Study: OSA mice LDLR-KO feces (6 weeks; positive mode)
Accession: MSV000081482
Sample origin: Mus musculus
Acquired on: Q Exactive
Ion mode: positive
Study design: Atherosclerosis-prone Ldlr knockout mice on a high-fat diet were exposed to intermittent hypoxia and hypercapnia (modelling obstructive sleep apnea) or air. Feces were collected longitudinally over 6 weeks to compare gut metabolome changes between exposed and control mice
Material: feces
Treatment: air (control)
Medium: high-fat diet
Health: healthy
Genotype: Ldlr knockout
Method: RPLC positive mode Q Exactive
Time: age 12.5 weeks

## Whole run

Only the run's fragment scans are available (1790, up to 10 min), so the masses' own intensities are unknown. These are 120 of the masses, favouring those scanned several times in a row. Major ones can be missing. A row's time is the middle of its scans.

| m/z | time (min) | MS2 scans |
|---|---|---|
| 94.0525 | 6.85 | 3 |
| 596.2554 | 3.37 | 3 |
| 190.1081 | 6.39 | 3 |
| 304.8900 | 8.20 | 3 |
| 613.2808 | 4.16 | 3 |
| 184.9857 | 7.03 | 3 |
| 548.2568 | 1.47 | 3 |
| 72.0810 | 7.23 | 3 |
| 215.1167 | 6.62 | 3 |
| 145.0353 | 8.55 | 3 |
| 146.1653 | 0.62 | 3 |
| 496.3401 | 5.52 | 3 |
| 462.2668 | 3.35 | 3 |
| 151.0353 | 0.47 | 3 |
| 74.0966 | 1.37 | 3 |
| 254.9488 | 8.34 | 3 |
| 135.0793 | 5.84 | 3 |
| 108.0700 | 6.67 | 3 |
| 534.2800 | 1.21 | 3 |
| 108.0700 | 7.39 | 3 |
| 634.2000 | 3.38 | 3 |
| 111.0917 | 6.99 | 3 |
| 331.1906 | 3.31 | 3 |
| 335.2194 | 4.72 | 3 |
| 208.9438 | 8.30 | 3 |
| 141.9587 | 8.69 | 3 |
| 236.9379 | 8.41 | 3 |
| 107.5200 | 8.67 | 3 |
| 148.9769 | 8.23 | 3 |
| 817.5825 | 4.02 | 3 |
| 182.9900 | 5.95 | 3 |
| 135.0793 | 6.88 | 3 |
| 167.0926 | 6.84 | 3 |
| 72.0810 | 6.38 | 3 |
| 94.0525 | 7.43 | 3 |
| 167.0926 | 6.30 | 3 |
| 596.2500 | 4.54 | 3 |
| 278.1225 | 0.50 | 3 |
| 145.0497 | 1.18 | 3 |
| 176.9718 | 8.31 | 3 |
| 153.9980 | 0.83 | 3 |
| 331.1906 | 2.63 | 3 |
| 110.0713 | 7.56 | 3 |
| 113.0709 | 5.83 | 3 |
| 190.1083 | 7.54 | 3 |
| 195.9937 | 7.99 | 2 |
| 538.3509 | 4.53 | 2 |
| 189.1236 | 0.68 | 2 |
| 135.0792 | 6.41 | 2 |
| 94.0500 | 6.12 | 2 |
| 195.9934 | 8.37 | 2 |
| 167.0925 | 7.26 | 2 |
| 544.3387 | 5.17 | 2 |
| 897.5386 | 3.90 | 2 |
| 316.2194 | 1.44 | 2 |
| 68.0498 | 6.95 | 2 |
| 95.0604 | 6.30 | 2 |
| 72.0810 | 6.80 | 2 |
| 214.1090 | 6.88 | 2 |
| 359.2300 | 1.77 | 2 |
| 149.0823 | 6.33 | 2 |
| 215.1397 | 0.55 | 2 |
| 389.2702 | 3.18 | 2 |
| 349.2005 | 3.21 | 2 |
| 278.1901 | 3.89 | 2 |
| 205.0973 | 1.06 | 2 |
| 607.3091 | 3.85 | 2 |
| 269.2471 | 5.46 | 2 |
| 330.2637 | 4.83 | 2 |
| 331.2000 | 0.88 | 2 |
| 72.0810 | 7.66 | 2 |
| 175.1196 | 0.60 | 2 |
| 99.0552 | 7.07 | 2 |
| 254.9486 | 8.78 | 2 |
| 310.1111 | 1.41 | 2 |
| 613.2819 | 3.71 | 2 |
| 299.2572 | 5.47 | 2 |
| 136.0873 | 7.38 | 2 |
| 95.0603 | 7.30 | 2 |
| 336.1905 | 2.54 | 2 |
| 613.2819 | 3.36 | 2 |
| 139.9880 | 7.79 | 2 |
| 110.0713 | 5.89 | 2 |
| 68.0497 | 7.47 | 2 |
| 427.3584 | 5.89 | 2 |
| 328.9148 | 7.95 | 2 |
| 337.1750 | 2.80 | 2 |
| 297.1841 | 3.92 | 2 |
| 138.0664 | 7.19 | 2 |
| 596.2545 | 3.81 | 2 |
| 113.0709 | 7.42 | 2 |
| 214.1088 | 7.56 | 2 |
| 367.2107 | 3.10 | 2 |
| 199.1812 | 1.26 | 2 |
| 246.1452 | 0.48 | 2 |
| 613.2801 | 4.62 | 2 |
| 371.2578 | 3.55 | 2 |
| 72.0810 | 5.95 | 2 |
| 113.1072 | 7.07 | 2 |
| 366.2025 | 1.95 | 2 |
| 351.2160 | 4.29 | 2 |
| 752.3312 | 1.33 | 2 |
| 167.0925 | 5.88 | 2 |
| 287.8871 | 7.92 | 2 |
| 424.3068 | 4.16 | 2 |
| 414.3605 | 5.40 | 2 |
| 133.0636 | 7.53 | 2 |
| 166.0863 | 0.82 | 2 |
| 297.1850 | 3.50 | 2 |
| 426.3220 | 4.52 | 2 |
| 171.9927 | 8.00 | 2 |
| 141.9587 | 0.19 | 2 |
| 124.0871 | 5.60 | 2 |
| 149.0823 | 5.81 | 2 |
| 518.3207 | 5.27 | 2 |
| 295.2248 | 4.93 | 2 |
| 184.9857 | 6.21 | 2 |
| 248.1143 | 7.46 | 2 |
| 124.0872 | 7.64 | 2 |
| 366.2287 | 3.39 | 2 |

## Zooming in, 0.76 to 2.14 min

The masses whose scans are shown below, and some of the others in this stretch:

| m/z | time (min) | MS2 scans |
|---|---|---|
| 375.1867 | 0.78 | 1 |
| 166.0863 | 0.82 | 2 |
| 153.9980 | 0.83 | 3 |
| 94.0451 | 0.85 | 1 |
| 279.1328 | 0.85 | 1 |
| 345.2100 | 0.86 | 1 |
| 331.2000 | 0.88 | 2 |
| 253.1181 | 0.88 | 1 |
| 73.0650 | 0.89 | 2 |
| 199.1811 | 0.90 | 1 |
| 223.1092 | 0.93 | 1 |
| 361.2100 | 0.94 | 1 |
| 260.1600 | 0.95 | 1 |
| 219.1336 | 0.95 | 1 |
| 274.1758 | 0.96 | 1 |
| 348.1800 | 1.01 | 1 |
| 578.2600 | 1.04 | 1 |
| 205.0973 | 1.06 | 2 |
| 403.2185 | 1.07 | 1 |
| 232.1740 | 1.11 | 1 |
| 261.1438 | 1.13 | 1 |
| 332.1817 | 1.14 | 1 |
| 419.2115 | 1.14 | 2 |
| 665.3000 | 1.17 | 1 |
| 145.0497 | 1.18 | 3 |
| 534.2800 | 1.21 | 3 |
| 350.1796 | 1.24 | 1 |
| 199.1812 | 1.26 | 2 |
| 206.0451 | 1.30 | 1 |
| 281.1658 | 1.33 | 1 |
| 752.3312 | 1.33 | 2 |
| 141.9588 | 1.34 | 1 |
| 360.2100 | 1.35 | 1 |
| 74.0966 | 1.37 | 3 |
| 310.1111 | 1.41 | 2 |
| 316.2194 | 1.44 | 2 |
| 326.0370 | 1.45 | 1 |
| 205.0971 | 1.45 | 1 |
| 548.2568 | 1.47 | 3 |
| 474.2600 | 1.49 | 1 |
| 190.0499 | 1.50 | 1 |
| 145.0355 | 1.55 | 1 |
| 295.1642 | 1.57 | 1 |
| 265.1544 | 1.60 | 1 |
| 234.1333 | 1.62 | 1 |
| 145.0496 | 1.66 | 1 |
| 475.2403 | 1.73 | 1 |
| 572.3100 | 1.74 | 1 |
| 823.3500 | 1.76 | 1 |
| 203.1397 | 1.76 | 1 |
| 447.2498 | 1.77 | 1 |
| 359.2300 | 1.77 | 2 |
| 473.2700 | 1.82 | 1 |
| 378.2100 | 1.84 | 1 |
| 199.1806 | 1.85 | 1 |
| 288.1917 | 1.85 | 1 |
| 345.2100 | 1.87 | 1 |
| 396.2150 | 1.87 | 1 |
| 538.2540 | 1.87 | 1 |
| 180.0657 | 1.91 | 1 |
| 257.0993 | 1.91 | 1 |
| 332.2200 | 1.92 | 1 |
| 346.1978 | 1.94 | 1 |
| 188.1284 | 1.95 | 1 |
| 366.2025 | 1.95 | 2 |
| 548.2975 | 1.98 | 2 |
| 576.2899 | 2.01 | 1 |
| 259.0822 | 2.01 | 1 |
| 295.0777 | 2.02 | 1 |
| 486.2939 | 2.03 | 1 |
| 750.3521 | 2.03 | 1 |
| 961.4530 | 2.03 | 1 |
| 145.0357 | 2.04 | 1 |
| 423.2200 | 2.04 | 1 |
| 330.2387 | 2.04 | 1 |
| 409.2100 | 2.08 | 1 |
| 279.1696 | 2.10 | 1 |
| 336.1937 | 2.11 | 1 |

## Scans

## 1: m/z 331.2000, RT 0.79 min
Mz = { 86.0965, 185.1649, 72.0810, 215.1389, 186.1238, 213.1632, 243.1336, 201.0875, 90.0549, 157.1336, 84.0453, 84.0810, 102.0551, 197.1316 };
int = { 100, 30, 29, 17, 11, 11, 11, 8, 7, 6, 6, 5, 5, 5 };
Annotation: Fragment formulas: 243.1336 C11H19N2O4+, 215.1389 C10H19N2O3+, 186.1238 C8H16N3O2+, 185.1649 C10H21N2O+, 86.0965 C5H12N+, 72.0810 C4H10N+. Ion C14H27N4O5+, likely [M+H]+ of C14H26N4O5; structure open. Estimated probability 0.95.

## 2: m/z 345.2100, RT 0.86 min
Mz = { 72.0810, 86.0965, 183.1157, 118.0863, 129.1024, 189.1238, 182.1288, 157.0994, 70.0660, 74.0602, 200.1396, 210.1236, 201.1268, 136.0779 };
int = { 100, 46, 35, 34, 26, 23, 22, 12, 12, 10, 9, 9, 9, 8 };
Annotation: Fragments: 86.0965 C5H12N+, 72.0810 C4H10N+. Ion C15H29N4O5+, likely [M+H]+ of C15H28N4O5; structure open. Estimated probability 0.97.

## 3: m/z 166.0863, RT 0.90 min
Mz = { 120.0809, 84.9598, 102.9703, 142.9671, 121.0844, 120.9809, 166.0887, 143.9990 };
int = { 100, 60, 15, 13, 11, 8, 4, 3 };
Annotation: Composition C9H12NO2+; not identified further. Possibly formed in the source. Estimated probability 1.00.

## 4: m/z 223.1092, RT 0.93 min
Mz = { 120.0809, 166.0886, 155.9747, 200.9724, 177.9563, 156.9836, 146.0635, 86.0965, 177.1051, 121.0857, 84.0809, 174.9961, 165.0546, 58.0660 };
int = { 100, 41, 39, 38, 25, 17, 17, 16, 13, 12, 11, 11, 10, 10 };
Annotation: Neutral losses: CH2O2 to 177.1051. [M+H]+ of C11H14N2O3; probably Glycyl-phenylalanine, NCC(=O)NC(Cc1ccccc1)C(=O)O or a near isomer. Much of the strong signal is not assigned to this ion.

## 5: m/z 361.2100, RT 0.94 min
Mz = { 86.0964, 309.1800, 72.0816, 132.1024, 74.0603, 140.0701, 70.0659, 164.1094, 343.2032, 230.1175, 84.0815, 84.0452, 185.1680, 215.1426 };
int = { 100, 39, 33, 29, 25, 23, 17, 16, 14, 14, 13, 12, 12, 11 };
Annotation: Fragment formulas: 132.1024 C6H14NO2+, 86.0964 C5H12N+, 72.0816 C4H10N+. Ion C15H29N4O6+, likely [M+H]+ of C15H28N4O6; structure open. Estimated probability 0.95.

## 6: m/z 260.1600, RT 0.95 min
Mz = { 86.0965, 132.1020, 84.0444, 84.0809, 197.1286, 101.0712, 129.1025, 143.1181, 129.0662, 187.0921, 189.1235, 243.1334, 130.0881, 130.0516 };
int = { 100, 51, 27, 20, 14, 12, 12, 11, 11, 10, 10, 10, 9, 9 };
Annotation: Fragment formulas: 132.1020 C6H14NO2+, 86.0965 C5H12N+. Ion C11H22N3O4+, likely [M+H]+ of C11H21N3O4; structure open. Estimated probability 0.93.
Chance of each structure for C11H21N3O4 [M+H]+:
  Gly-Ile-Ala, CCC(C)C(NC(=O)CN)C(=O)NC(C)C(=O)O 0.09
  Gly-Ala-Ile, CCC(C)C(NC(=O)C(C)NC(=O)CN)C(=O)O 0.06
  Ala-Gly-Ile, CCC(C)C(NC(=O)CNC(=O)C(C)N)C(=O)O 0.04
  Gly-Leu-Ala, CC(C)CC(NC(=O)CN)C(=O)NC(C)C(=O)O 0.03
  other 0.78

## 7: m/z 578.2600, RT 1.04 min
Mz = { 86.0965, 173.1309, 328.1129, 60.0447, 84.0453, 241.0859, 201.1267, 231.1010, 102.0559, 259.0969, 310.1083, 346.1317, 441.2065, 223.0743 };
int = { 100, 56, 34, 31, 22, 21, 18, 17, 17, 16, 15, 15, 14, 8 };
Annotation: By mass alone: 102.0559 C4H8NO2+, 86.0965 C5H12N+, 84.0453 C4H6NO+, 60.0447 C2H6NO+. No confident formula. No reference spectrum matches.

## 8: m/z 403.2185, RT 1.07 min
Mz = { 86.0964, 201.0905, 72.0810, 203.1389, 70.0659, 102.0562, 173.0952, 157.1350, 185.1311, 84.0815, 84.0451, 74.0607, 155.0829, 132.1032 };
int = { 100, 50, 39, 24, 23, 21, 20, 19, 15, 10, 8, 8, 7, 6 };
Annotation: Assigned ions: 203.1389 C9H19N2O3+, 201.0905 C13H13O2+, 102.0562 C4H8NO2+, 86.0964 C5H12N+, 72.0810 C4H10N+, 70.0659 C4H8N+. Ion C17H31N4O7+, likely [M+H]+ of C17H30N4O7; structure open. Estimated probability 0.95.

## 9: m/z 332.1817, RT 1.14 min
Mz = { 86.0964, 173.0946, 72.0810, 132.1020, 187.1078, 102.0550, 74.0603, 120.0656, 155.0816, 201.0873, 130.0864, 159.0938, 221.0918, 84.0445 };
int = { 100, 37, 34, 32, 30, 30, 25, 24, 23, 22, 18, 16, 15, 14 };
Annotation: Assigned ions: 132.1020 C6H14NO2+, 86.0964 C5H12N+, 72.0810 C4H10N+. Ion C14H26N3O6+, likely [M+H]+ of C14H25N3O6; structure open. Estimated probability 0.96.

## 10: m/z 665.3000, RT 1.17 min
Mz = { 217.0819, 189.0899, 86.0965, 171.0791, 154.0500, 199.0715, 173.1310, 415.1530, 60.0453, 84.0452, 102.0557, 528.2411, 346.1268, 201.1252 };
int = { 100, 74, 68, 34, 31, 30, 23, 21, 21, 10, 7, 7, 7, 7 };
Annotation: Fragments: 415.1530 C14H27N2O12+, 154.0500 C7H8NO3+, 102.0557 C4H8NO2+, 86.0965 C5H12N+, 84.0452 C4H6NO+, 60.0453 C2H6NO+. Ion C26H45N6O14+, likely [M+H]+ of C26H44N6O14; structure open. Estimated probability 0.91.

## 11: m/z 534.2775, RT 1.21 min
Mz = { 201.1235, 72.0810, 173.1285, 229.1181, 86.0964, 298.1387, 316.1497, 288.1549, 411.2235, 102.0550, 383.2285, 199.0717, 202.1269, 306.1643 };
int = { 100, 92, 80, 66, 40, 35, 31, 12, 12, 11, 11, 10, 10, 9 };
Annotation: Fragments: 201.1235 C9H17N2O3+, 72.0810 C4H10N+. Ion C22H40N5O10+, likely [M+H]+ of C22H39N5O10; structure open. Estimated probability 0.99.
Chance of each structure for C22H39N5O10 [M+H]+:
  CC(C)CC(NC(=O)C(CO)NC(=O)C(CCC(=O)O)NC(=O)C(N)C(C)C)C(=O)NC(CO)C(=O)O (in silico) 0.06
  CCC(C)C(NC(=O)C(CO)NC(=O)C(CCC(=O)O)NC(=O)C(N)C(C)C)C(=O)NC(CO)C(=O)O (in silico) 0.04
  other 0.90

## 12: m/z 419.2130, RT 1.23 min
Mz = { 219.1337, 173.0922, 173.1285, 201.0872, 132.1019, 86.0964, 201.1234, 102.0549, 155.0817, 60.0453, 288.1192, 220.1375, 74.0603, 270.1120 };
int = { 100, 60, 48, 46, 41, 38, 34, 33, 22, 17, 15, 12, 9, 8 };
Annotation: Ion C17H31N4O8+, likely [M+H]+ of C17H30N4O8; structure open. Estimated probability 0.96.

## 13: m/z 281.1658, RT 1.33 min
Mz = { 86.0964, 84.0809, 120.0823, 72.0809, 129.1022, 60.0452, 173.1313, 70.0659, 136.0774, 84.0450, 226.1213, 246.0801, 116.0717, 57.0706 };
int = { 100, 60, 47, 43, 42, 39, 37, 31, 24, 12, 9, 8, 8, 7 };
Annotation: By mass alone: 86.0964 C5H12N+, 84.0809 C5H10N+, 72.0809 C4H10N+, 70.0659 C4H8N+, 60.0452 C2H6NO+. No confident formula. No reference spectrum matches.

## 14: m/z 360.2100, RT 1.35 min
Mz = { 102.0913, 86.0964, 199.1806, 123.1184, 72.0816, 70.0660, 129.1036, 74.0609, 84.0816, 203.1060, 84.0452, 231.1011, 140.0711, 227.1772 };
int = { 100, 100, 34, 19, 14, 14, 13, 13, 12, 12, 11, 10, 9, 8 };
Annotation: Assigned ions: 102.0913 C5H12NO+, 86.0964 C5H12N+. Ion C16H30N3O6+, likely [M+H]+ of C16H29N3O6; structure open. Estimated probability 0.92.

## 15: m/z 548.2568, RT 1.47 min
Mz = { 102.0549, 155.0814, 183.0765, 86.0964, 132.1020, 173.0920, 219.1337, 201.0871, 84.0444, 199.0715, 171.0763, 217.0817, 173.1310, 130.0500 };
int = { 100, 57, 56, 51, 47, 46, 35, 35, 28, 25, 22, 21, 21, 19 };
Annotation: Peaks explained: 183.0765 C8H11N2O3+, 155.0814 C7H11N2O2+, 102.0549 C4H8NO2+, 86.0964 C5H12N+. Ion C22H38N5O11+, likely [M+H]+ of C22H37N5O11; structure open. Estimated probability 0.99.
Chance of each structure for C22H37N5O11 [M+H]+:
  CC(C)CC(NC(=O)C(CO)NC(=O)C(CCC(=O)O)NC(=O)C(C)NC(=O)C(N)CCC(=O)O)C(=O)O (in silico) 0.15
  other 0.85

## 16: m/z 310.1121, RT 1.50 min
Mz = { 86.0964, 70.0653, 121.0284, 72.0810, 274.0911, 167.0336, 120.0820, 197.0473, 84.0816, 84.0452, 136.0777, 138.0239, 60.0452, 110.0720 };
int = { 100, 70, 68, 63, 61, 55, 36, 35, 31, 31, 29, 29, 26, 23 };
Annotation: Neutral losses: 2 H2O to 274.0911. By mass alone: 120.0820 C8H10N+, 86.0964 C5H12N+, 84.0816 C5H10N+, 72.0810 C4H10N+, 70.0653 C4H8N+. No confident formula. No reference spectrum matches.

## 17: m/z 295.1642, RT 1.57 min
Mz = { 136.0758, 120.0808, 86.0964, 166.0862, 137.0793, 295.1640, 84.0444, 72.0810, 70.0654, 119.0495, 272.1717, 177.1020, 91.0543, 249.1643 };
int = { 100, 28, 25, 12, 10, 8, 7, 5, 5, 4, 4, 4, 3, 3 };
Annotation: Diagnostic: 136.0758 tyrosine immonium, 120.0808 phenylalanine immonium, 86.0964 leucine/isoleucine immonium. Neutral formula C15H22N2O4 ([M+H]+); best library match H-Tyr-Leu-OH, SMILES CC(C)CC(NC(=O)C(N)Cc1ccc(O)cc1)C(=O)O. Stereochemistry is not determined.

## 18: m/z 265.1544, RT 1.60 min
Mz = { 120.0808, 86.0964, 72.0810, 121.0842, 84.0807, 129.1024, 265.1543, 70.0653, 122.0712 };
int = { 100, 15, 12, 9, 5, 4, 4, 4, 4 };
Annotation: Fragments: 129.1024 C6H13N2O+, 120.0808 C8H10N+, 86.0964 C5H12N+, 84.0807 C5H10N+, 72.0810 C4H10N+, 70.0653 C4H8N+. Level 2: Phenylalanylvaline | C14H20N2O3 | [M+H]+ | O=C(O)C(NC(=O)C(N)Cc1ccccc1)C(C)C

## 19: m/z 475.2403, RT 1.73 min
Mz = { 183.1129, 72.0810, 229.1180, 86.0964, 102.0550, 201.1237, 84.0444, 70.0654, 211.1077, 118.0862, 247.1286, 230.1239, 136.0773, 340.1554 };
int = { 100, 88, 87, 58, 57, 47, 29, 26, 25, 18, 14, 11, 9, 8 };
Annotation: Assigned ions: 229.1180 C10H17N2O4+, 183.1129 C9H15N2O2+, 86.0964 C5H12N+, 72.0810 C4H10N+. Ion C20H35N4O9+, likely [M+H]+ of C20H34N4O9; structure open. Estimated probability 0.96.
Chance of each structure for C20H34N4O9 [M+H]+:
  CC(C)C(NC(=O)C(CCC(=O)O)NC(=O)C(NC(=O)C(N)CCC(=O)O)C(C)C)C(=O)O (in silico) 0.13
  other 0.87

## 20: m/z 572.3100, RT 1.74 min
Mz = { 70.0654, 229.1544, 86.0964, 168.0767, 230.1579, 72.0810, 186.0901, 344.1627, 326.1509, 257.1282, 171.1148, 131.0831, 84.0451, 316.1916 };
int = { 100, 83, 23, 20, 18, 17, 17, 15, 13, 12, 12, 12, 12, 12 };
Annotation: By mass alone: 86.0964 C5H12N+, 84.0451 C4H6NO+, 72.0810 C4H10N+, 70.0654 C4H8N+. No confident formula. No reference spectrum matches.

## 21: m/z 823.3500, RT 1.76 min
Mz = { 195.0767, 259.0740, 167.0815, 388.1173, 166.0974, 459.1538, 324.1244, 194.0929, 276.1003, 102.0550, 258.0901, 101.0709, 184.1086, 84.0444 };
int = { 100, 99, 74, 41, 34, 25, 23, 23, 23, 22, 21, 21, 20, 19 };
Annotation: By mass alone: 102.0550 C4H8NO2+, 101.0709 C4H9N2O+, 84.0444 C4H6NO+. No confident formula. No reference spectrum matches.

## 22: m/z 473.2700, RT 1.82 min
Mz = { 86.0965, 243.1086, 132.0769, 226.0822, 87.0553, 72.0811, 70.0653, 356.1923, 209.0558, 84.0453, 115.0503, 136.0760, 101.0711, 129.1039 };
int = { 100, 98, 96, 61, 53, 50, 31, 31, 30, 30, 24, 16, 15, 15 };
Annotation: By mass alone: 87.0553 C3H7N2O+, 86.0965 C5H12N+, 84.0453 C4H6NO+, 72.0811 C4H10N+, 70.0653 C4H8N+. No confident formula. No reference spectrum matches.

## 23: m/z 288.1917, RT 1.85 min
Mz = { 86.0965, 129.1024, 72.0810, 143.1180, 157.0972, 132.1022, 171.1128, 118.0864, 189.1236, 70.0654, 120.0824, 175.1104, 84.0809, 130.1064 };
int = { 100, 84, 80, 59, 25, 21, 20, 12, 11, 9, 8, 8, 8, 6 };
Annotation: Fragment formulas: 143.1180 C7H15N2O+, 129.1024 C6H13N2O+, 86.0965 C5H12N+, 72.0810 C4H10N+. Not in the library, but it fragments like Gly-Ile (CCC(C)C(NC(=O)CN)C(=O)O) offset by +99.0684 = +C5H9NO. That gives C13H25N3O4 ([M+H]+). The link is tentative.

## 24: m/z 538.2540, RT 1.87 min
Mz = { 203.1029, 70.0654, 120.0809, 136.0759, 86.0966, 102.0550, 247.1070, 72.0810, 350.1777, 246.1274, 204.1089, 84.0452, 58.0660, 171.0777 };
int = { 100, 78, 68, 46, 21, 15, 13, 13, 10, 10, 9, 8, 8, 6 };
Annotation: Fragments: 203.1029 C8H15N2O4+, 136.0759 C8H10NO+, 120.0809 C8H10N+, 70.0654 C4H8N+. Ion C24H36N5O9+, likely [M+H]+ of C24H35N5O9; structure open. Estimated probability 0.79.
Chance of each structure for C24H35N5O9 [M+H]+:
  CC(O)C(NC(=O)C(N)CO)C(=O)NC(Cc1ccccc1)C(=O)N1CCCC1C(=O)NC(CO)C(=O)O (in silico) 0.11
  other 0.89

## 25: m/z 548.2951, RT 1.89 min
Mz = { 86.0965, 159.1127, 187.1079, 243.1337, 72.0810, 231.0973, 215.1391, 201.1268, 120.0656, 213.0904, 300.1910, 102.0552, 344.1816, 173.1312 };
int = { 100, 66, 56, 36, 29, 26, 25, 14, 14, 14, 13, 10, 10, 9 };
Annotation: Fragment formulas: 159.1127 C7H15N2O2+, 86.0965 C5H12N+. Ion C23H42N5O10+, likely [M+H]+ of C23H41N5O10; structure open. Estimated probability 0.93.
Chance of each structure for C23H41N5O10 [M+H]+:
  CC(C)CC(NC(=O)C(NC(=O)C(N)CO)C(C)C)C(=O)NC(CCC(=O)O)C(=O)NC(C(=O)O)C(C)O (in silico) 0.14
  other 0.86

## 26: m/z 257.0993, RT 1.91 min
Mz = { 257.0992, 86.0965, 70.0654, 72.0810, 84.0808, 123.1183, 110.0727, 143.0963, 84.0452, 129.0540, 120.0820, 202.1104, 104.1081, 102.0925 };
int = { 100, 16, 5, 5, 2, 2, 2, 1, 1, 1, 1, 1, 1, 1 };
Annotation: By mass alone: 86.0965 C5H12N+, 84.0808 C5H10N+, 72.0810 C4H10N+, 70.0654 C4H8N+. No confident formula. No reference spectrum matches.

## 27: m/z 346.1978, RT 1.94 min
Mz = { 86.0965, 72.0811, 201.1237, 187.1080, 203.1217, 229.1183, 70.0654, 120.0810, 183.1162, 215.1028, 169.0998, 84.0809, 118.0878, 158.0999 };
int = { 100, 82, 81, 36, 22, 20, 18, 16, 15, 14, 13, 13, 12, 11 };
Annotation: Fragments: 86.0965 C5H12N+, 72.0811 C4H10N+. Tentatively Asp-Leu-Val, CC(C)CC(NC(=O)C(N)CC(=O)O)C(=O)NC(C(=O)O)C(C)C or a related isomer (C15H27N3O6, [M+H]+). Estimated probability 0.52.
Chance of each structure for C15H27N3O6 [M+H]+:
  Asp-Leu-Val, CC(C)CC(NC(=O)C(N)CC(=O)O)C(=O)NC(C(=O)O)C(C)C 0.08
  Asp-Ile-Val, CCC(C)C(NC(=O)C(N)CC(=O)O)C(=O)NC(C(=O)O)C(C)C 0.07
  other 0.85

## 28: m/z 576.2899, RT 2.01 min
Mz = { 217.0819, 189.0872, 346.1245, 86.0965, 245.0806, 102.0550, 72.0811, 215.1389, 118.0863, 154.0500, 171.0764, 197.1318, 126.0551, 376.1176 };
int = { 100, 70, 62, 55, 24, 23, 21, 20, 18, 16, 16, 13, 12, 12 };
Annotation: Fragments: 346.1245 C13H20N3O8+, 217.0819 C8H13N2O5+, 189.0872 C7H13N2O4+. Ion C24H42N5O11+, likely [M+H]+ of C24H41N5O11; structure open. Estimated probability 0.97.

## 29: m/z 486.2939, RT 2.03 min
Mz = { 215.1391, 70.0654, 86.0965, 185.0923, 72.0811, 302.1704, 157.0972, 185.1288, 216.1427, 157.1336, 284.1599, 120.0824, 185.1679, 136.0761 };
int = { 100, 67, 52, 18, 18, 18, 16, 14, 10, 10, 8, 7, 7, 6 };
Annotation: Fragments: 215.1391 C10H19N2O3+, 185.0923 C8H13N2O3+, 86.0965 C5H12N+, 70.0654 C4H8N+. Ion C22H40N5O7+, likely [M+H]+ of C22H39N5O7; structure open. Estimated probability 0.98.
Chance of each structure for C22H39N5O7 [M+H]+:
  CC(C)CC(NC(=O)C(C)N)C(=O)NC(CO)C(=O)N1CCCC1C(=O)NC(C(=O)O)C(C)C (in silico) 0.06
  CC(C)CC(N)C(=O)NC(C)C(=O)NC(CO)C(=O)N1CCCC1C(=O)NC(C(=O)O)C(C)C (in silico) 0.06
  other 0.88

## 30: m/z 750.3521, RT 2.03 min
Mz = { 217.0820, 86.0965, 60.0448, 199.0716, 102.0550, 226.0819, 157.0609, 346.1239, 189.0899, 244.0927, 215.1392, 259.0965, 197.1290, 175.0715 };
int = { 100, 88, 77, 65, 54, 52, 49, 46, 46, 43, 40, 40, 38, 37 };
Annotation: Ion C30H52N7O15+, likely [M+H]+ of C30H51N7O15; structure open. Estimated probability 0.89.
Chance of each structure for C30H51N7O15 [M+H]+:
  CC(C)CC(NC(=O)C(CCC(=O)O)NC(=O)C(CCC(=O)O)NC(=O)C(CO)NC(=O)C(CO)NC(=O)C(N)CO)C(=O)NC(C(=O)O)C(C)C (in silico) 0.11
  other 0.89

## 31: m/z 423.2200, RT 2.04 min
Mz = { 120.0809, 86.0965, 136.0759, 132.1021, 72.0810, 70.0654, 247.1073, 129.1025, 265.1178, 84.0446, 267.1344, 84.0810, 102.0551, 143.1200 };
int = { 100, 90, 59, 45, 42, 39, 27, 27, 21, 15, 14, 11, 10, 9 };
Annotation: Fragment formulas: 136.0759 C8H10NO+, 132.1021 C6H14NO2+, 120.0809 C8H10N+, 86.0965 C5H12N+. Ion C20H31N4O6+, likely [M+H]+ of C20H30N4O6; structure open. Estimated probability 0.96.

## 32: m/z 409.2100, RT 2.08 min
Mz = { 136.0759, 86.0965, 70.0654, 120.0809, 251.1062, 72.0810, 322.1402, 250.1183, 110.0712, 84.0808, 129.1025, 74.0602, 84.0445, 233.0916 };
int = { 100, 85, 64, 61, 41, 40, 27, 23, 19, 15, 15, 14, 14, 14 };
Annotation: Ion C19H29N4O6+, likely [M+H]+ of C19H28N4O6; structure open. A better scan would help confirm this. Estimated probability 0.85.
Chance of each structure for C19H28N4O6 [M+H]+:
  Asn-Tyr-Ile, CCC(C)C(NC(=O)C(Cc1ccc(O)cc1)NC(=O)C(N)CC(N)=O)C(=O)O 0.08
  Asn-Tyr-Leu, CC(C)CC(NC(=O)C(Cc1ccc(O)cc1)NC(=O)C(N)CC(N)=O)C(=O)O 0.06
  other 0.86

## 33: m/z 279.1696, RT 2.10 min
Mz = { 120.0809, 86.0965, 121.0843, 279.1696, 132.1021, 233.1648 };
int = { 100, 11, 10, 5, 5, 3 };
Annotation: Peaks explained: 132.1021 C6H14NO2+, 120.0809 C8H10N+, 86.0965 C5H12N+. H-Phe-Leu-OH, C15H22N2O3, [M+H]+, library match (level 2). SMILES CC(C)CC(NC(=O)C(N)Cc1ccccc1)C(=O)O Could also be Phenylalanylisoleucine (CCC(C)C(NC(=O)C(N)Cc1ccccc1)C(=O)O).

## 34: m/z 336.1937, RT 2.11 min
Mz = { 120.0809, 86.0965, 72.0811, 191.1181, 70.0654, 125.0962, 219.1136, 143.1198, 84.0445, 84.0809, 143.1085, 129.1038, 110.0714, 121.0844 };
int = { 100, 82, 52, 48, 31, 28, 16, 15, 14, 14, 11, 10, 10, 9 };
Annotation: Fragments: 120.0809 C8H10N+, 86.0965 C5H12N+. Tentatively Gly-Leu-Phe, CC(C)CC(NC(=O)CN)C(=O)NC(Cc1ccccc1)C(=O)O or a related isomer (C17H25N3O4, [M+H]+). Estimated probability 0.51.
Chance of each structure for C17H25N3O4 [M+H]+:
  Gly-Leu-Phe, CC(C)CC(NC(=O)CN)C(=O)NC(Cc1ccccc1)C(=O)O 0.11
  Leu-Gly-Phe, CC(C)CC(N)C(=O)NCC(=O)NC(Cc1ccccc1)C(=O)O 0.05
  other 0.84

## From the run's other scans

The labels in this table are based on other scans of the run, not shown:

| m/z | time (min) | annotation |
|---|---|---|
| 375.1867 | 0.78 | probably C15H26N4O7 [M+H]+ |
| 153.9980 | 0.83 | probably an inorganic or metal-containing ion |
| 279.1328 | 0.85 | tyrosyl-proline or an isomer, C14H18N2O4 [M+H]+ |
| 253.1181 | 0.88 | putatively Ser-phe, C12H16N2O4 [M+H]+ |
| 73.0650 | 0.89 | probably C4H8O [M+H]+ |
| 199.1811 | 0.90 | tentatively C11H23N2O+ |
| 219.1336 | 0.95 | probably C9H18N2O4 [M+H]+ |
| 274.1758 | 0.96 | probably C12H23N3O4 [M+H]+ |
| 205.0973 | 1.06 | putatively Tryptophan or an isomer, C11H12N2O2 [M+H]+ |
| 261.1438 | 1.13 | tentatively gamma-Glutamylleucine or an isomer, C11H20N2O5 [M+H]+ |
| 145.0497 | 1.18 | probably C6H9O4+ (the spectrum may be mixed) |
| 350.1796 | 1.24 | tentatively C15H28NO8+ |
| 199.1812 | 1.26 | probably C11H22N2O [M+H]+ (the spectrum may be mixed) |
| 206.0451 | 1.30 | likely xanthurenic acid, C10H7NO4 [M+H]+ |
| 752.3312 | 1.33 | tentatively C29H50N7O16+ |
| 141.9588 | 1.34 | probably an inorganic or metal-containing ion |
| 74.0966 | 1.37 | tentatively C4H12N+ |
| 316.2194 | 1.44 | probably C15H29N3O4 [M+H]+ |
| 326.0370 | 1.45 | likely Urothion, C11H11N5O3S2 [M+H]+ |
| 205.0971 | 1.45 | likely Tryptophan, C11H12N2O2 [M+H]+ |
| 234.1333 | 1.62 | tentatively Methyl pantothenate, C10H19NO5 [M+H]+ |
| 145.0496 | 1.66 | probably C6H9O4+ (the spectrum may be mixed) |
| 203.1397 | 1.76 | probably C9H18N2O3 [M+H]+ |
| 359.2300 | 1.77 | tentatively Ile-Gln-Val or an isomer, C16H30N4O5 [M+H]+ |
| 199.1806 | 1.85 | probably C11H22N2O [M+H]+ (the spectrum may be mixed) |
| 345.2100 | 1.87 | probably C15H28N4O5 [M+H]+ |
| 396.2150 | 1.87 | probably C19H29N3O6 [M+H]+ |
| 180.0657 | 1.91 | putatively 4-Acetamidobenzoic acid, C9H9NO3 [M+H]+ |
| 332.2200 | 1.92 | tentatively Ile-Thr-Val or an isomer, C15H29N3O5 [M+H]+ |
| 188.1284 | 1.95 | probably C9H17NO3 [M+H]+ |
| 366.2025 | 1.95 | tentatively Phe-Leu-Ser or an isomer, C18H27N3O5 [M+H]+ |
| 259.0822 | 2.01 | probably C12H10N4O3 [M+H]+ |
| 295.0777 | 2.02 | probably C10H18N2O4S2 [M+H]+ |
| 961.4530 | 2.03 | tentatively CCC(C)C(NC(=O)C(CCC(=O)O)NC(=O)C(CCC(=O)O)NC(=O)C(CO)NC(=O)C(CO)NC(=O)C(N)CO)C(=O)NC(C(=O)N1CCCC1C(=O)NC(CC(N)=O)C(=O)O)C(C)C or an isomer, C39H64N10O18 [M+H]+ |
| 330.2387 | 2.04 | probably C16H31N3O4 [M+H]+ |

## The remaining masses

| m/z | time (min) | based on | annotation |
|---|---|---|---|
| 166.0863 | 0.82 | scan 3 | C9H12NO2+ |
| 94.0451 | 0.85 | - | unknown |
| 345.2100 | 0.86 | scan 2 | probably C15H28N4O5 [M+H]+ |
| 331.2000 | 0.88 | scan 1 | probably C14H26N4O5 [M+H]+ |
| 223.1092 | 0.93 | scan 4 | likely Glycyl-phenylalanine or an isomer, C11H14N2O3 [M+H]+ (the spectrum may be mixed) |
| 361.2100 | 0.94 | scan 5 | probably C15H28N4O6 [M+H]+ |
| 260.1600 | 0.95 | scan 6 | probably C11H21N3O4 [M+H]+ |
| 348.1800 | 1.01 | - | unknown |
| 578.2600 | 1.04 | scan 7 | unknown |
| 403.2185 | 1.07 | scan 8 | probably C17H30N4O7 [M+H]+ |
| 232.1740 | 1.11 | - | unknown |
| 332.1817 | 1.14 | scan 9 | probably C14H25N3O6 [M+H]+ |
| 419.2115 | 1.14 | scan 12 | probably C17H30N4O8 [M+H]+ |
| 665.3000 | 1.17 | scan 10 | probably C26H44N6O14 [M+H]+ |
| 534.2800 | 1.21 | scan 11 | probably C22H39N5O10 [M+H]+ |
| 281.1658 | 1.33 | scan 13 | unknown |
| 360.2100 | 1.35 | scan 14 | probably C16H29N3O6 [M+H]+ |
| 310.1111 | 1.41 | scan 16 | unknown |
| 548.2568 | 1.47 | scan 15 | probably C22H37N5O11 [M+H]+ |
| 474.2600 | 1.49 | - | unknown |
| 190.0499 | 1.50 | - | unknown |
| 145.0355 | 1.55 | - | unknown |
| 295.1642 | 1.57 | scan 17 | putatively H-Tyr-Leu-OH or an isomer, C15H22N2O4 [M+H]+ |
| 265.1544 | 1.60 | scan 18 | putatively Phenylalanylvaline, C14H20N2O3 [M+H]+ |
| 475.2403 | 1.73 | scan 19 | probably C20H34N4O9 [M+H]+ |
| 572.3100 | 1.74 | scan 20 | unknown |
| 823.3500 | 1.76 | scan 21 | unknown |
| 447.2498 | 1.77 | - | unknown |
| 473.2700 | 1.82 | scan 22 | unknown |
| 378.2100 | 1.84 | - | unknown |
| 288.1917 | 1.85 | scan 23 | probably C13H25N3O4 [M+H]+ |
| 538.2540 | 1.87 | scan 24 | probably C24H35N5O9 [M+H]+ |
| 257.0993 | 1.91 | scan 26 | unknown |
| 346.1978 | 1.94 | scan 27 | tentatively Asp-Leu-Val or an isomer, C15H27N3O6 [M+H]+ |
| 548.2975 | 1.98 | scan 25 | probably C23H41N5O10 [M+H]+ |
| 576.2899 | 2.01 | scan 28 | probably C24H41N5O11 [M+H]+ |
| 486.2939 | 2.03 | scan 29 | probably C22H39N5O7 [M+H]+ |
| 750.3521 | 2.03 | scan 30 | probably C30H51N7O15 [M+H]+ |
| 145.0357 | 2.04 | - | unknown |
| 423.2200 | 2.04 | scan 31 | probably C20H30N4O6 [M+H]+ |
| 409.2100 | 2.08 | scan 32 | probably C19H28N4O6 [M+H]+ |
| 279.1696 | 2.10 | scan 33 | putatively H-Phe-Leu-OH or an isomer, C15H22N2O3 [M+H]+ |
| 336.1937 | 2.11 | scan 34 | tentatively Gly-Leu-Phe or an isomer, C17H25N3O4 [M+H]+ |